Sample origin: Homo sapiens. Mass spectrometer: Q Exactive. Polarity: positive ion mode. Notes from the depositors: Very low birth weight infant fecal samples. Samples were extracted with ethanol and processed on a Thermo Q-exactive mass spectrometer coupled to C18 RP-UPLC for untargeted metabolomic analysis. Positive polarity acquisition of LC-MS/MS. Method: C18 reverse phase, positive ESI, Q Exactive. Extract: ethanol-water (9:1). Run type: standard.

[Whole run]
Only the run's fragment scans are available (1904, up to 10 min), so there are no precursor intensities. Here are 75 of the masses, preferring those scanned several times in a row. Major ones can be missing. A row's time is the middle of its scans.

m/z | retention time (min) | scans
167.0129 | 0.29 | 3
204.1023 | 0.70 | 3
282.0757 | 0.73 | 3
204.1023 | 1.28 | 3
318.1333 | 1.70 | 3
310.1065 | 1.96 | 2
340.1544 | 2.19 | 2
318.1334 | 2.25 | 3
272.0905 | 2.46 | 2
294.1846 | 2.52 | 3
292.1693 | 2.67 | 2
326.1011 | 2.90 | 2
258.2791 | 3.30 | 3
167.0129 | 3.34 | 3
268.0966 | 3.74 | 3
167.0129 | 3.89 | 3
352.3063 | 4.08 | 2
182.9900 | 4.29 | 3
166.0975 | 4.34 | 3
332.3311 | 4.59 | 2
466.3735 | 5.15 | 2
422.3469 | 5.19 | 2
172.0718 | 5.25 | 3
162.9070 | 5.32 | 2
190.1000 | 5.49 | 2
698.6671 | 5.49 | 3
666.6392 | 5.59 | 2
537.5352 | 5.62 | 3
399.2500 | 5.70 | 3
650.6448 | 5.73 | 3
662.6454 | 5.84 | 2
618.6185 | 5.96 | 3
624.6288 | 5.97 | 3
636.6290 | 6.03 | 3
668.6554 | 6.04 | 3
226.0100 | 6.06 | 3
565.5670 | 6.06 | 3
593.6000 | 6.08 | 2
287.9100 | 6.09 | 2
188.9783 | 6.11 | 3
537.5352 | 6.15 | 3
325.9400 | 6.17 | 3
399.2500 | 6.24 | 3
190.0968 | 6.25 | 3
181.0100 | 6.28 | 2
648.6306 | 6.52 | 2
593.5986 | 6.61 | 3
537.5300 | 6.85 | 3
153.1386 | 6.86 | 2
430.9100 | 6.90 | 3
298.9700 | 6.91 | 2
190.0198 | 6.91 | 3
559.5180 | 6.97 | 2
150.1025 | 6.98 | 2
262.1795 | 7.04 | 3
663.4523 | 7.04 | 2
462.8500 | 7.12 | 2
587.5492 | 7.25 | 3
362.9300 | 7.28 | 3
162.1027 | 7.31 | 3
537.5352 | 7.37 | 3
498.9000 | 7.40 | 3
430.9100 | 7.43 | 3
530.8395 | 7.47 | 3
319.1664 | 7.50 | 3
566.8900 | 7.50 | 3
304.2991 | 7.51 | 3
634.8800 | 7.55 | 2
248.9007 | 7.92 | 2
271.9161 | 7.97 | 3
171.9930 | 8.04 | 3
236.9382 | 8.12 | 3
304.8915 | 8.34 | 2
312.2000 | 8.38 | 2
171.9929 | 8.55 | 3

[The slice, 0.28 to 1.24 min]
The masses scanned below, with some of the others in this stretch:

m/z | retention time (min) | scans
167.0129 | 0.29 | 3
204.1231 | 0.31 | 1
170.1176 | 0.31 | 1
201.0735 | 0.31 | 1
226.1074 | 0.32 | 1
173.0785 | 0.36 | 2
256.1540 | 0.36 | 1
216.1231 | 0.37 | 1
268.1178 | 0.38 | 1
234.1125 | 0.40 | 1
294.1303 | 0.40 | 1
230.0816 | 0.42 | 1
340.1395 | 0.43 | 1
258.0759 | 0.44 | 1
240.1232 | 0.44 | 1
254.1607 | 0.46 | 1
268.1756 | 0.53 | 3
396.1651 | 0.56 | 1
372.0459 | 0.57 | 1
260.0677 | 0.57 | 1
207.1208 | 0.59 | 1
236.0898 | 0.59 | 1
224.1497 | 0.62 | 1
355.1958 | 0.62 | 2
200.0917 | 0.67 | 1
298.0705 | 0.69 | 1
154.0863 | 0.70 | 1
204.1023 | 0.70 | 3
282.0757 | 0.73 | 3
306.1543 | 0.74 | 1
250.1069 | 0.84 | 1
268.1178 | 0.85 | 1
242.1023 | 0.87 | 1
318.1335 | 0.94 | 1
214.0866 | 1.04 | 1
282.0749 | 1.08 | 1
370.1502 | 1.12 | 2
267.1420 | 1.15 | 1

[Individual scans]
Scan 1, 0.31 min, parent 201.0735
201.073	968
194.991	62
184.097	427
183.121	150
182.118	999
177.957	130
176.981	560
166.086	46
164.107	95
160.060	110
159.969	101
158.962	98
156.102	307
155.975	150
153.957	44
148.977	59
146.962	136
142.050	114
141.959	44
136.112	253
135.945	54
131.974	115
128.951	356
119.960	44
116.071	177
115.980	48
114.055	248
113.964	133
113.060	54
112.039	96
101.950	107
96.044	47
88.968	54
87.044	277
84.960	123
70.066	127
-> Reads as inorganic or metal-containing ion. A better scan would help confirm this.

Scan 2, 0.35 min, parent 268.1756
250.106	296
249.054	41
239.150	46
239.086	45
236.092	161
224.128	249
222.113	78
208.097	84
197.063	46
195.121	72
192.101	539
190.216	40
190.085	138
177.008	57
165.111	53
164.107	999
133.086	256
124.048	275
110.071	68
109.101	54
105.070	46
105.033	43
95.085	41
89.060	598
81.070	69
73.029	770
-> Ion formula C11H26NO6+; adduct and structure open. A better scan would help confirm this.
Annotated peaks:
- m/z 73.029 C3H5O2+
- m/z 81.070 C6H9+
- m/z 89.060 C4H9O2+
- m/z 95.085 C7H11+
- m/z 105.033 C7H5O+
- m/z 105.070 C8H9+
- m/z 109.101 C8H13+
- m/z 133.086 C6H13O3+
- m/z 164.107 C10H14NO+
- m/z 195.121 C8H19O5+ (C3H7NO lost)
- m/z 239.150 C10H23O6+ (CH3N lost)

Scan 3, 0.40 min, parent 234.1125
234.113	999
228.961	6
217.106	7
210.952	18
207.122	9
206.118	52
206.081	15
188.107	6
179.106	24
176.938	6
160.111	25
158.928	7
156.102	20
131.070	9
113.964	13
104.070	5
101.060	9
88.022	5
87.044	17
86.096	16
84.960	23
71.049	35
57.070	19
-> Tentative composition C13H16NO3+.
Annotated peaks:
- m/z 57.070 C4H9+
- m/z 71.049 C4H7O+
- m/z 86.096 C5H12N+
- m/z 87.044 C4H7O2+
- m/z 101.060 C5H9O2+
- m/z 104.070 C4H10NO2+
- m/z 131.070 C6H11O3+
- m/z 160.111 C11H14N+ (C2H2O3 lost)
- m/z 179.106 C11H15O2+ (C2HNO lost)
- m/z 188.107 C12H14NO+ (CH2O2 lost)
- m/z 206.081 C11H12NO3+ (C2H4 lost)
- m/z 206.118 C12H16NO2+ (CO lost)
- m/z 234.113 C13H16NO3+ precursor

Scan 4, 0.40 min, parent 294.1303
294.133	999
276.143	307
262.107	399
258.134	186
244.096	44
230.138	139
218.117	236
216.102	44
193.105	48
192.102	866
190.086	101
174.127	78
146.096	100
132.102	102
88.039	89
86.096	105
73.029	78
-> Small ions: 88.039 C3H6NO2+, 86.096 C5H12N+, 73.029 C3H5O2+.

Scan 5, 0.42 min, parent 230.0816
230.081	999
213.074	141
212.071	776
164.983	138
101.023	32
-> Tentative composition C13H12NO3+.
Annotated peaks:
- m/z 101.023 C4H5O3+
- m/z 212.071 C13H10NO2+ (H2O lost)
- m/z 230.081 C13H12NO3+ precursor

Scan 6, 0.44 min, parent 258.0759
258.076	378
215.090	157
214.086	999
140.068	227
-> Tentative composition C14H12NO4+.
Annotated peaks:
- m/z 214.086 C13H12NO2+ (CO2 lost)
- m/z 258.076 C14H12NO4+ precursor

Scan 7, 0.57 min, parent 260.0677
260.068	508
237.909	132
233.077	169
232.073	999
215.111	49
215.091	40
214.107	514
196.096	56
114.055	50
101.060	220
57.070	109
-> Losses from the precursor: CO to 232.073. Small ions: 57.070 C4H9+.

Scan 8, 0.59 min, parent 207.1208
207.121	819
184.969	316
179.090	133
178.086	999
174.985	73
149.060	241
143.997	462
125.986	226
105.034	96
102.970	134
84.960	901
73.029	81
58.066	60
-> Small ions: 58.066 C3H8N+.

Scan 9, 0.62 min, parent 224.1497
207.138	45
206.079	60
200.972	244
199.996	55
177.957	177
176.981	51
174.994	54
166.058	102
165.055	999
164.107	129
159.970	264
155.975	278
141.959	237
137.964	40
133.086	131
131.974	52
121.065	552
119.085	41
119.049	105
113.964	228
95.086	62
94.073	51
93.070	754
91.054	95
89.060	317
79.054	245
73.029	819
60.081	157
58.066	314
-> Tentative composition C9H22NO5+. Another ion of the same compound would help confirm this.
Annotated peaks:
- m/z 58.066 C3H8N+
- m/z 60.081 C3H10N+
- m/z 73.029 C3H5O2+
- m/z 79.054 C6H7+
- m/z 89.060 C4H9O2+
- m/z 91.054 C7H7+
- m/z 93.070 C7H9+
- m/z 95.086 C7H11+
- m/z 119.049 C8H7O+
- m/z 121.065 C8H9O+
- m/z 133.086 C6H13O3+ (C3H9NO2 lost)

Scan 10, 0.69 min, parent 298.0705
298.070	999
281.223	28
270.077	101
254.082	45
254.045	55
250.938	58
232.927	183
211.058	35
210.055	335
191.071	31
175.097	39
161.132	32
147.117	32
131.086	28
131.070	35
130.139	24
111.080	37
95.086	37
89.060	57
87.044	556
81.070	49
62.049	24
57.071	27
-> Losses from the precursor: CO to 270.077. Small ions: 131.086 C10H11+, 95.086 C7H11+, 89.060 C4H9O2+, 87.044 C4H7O2+, 81.070 C6H9+.

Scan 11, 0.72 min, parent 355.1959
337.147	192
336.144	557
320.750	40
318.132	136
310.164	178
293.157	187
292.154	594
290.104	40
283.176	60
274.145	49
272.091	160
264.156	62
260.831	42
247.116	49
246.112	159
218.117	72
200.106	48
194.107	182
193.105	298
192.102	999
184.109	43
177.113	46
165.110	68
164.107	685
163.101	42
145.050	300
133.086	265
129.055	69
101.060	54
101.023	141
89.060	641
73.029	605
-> Ion formula C15H31O9+; adduct and structure open. A better scan would help confirm this.

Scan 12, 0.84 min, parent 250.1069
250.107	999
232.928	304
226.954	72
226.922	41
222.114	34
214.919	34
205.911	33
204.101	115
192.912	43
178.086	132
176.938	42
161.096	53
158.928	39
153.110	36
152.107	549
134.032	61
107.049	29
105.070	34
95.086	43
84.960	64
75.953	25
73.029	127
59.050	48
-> Ion C13H16NO4+, likely [M+H]+ of C13H15NO4; structure open. A better scan would help confirm this.
Annotated peaks:
- m/z 59.050 C3H7O+
- m/z 73.029 C3H5O2+
- m/z 95.086 C7H11+
- m/z 105.070 C8H9+
- m/z 107.049 C7H7O+
- m/z 152.107 C9H14NO+ (C4H2O3 lost)
- m/z 161.096 C11H13O+ (C2H3NO3 lost)
- m/z 178.086 C10H12NO2+ (C3H4O2 lost)
- m/z 204.101 C12H14NO2+ (CH2O2 lost)
- m/z 250.107 C13H16NO4+ precursor

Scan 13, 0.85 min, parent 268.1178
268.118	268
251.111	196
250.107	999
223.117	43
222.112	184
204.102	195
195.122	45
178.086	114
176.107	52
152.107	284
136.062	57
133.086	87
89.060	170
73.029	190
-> Ion C13H18NO5+, likely [M+H]+ of C13H17NO5; structure open.
Annotated peaks:
- m/z 73.029 C3H5O2+
- m/z 89.060 C4H9O2+
- m/z 133.086 C6H13O3+
- m/z 152.107 C9H14NO+
- m/z 176.107 C11H14NO+ (C2H4O4 lost)
- m/z 178.086 C10H12NO2+ (C3H6O3 lost)
- m/z 204.102 C12H14NO2+ (CH2O2 + H2O lost)
- m/z 222.112 C12H16NO3+ (CH2O2 lost)
- m/z 250.107 C13H16NO4+ (H2O lost)
- m/z 268.118 C13H18NO5+ precursor

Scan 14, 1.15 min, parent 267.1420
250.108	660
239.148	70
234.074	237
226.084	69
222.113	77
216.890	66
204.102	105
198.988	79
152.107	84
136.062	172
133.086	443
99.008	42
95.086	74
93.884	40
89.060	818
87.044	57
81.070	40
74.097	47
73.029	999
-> Ion C11H23O7+, likely [M+H]+ of C11H22O7; structure open.
Possible structures for C11H22O7 [M+H]+ (probability):
- 0.19 O=COCCOCCOCCOCCOCCO (in silico)
- 0.81 other
Annotated peaks:
- m/z 73.029 C3H5O2+
- m/z 81.070 C6H9+
- m/z 87.044 C4H7O2+
- m/z 89.060 C4H9O2+
- m/z 95.086 C7H11+
- m/z 99.008 C4H3O3+
- m/z 133.086 C6H13O3+
- m/z 239.148 C10H23O6+ (CO lost)

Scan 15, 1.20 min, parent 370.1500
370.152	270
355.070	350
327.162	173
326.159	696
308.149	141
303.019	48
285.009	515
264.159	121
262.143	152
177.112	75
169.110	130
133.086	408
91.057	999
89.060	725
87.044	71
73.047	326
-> Tentative composition C17H24NO8+. This spectrum alone may not be enough to confirm it.
Annotated peaks:
- m/z 87.044 C4H7O2+
- m/z 89.060 C4H9O2+
- m/z 133.086 C6H13O3+
- m/z 177.112 C8H17O4+
- m/z 262.143 C15H20NO3+
- m/z 264.159 C15H22NO3+
- m/z 308.149 C16H22NO5+ (CH2O3 lost)
- m/z 326.159 C16H24NO6+ (CO2 lost)
- m/z 370.152 C17H24NO8+ precursor

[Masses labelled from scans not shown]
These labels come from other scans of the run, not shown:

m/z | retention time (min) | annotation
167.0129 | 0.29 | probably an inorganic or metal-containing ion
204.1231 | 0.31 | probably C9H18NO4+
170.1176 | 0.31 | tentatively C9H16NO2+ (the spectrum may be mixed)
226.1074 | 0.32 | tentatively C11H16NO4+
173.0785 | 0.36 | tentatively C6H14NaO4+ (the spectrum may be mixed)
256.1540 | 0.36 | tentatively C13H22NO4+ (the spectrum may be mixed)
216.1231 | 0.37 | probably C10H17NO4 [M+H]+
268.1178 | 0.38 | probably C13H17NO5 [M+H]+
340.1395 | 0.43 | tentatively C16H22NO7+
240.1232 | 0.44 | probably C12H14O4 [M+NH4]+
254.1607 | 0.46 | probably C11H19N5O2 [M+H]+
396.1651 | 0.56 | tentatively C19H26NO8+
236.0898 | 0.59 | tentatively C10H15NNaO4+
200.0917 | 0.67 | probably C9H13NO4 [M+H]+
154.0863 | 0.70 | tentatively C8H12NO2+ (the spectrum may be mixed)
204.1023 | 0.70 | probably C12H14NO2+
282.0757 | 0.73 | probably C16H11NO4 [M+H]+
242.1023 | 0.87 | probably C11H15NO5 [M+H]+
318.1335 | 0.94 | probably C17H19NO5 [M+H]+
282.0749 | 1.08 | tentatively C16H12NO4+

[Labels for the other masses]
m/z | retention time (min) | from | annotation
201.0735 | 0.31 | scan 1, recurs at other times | probably an inorganic or metal-containing ion (perhaps background, or a peak's tail)
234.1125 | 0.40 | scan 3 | tentatively C13H16NO3+
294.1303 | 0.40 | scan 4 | no label
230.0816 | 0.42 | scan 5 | tentatively C13H12NO3+
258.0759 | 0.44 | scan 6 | tentatively C14H12NO4+
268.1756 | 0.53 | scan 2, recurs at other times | probably C11H26NO6+ (perhaps background, or a peak's tail)
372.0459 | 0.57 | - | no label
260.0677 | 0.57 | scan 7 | no label
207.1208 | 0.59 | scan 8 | no label
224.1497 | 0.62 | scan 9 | tentatively C9H22NO5+
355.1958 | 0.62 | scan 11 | probably C15H31O9+
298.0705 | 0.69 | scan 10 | no label
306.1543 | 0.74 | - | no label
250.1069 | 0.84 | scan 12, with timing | probably [M+H-H2O]+ of the molecule that gives 268.1178 (C13H17NO5)
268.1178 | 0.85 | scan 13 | probably C13H17NO5 [M+H]+
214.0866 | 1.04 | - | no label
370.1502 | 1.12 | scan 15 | tentatively C17H24NO8+
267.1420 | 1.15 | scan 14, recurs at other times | probably C11H22O7 [M+H]+ (perhaps background, or a peak's tail)

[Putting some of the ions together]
- At 0.85 min, 2 masses probably come from one molecule, C13H17NO5: 268.1178 [M+H]+ and 250.1069 [M+H-H2O]+.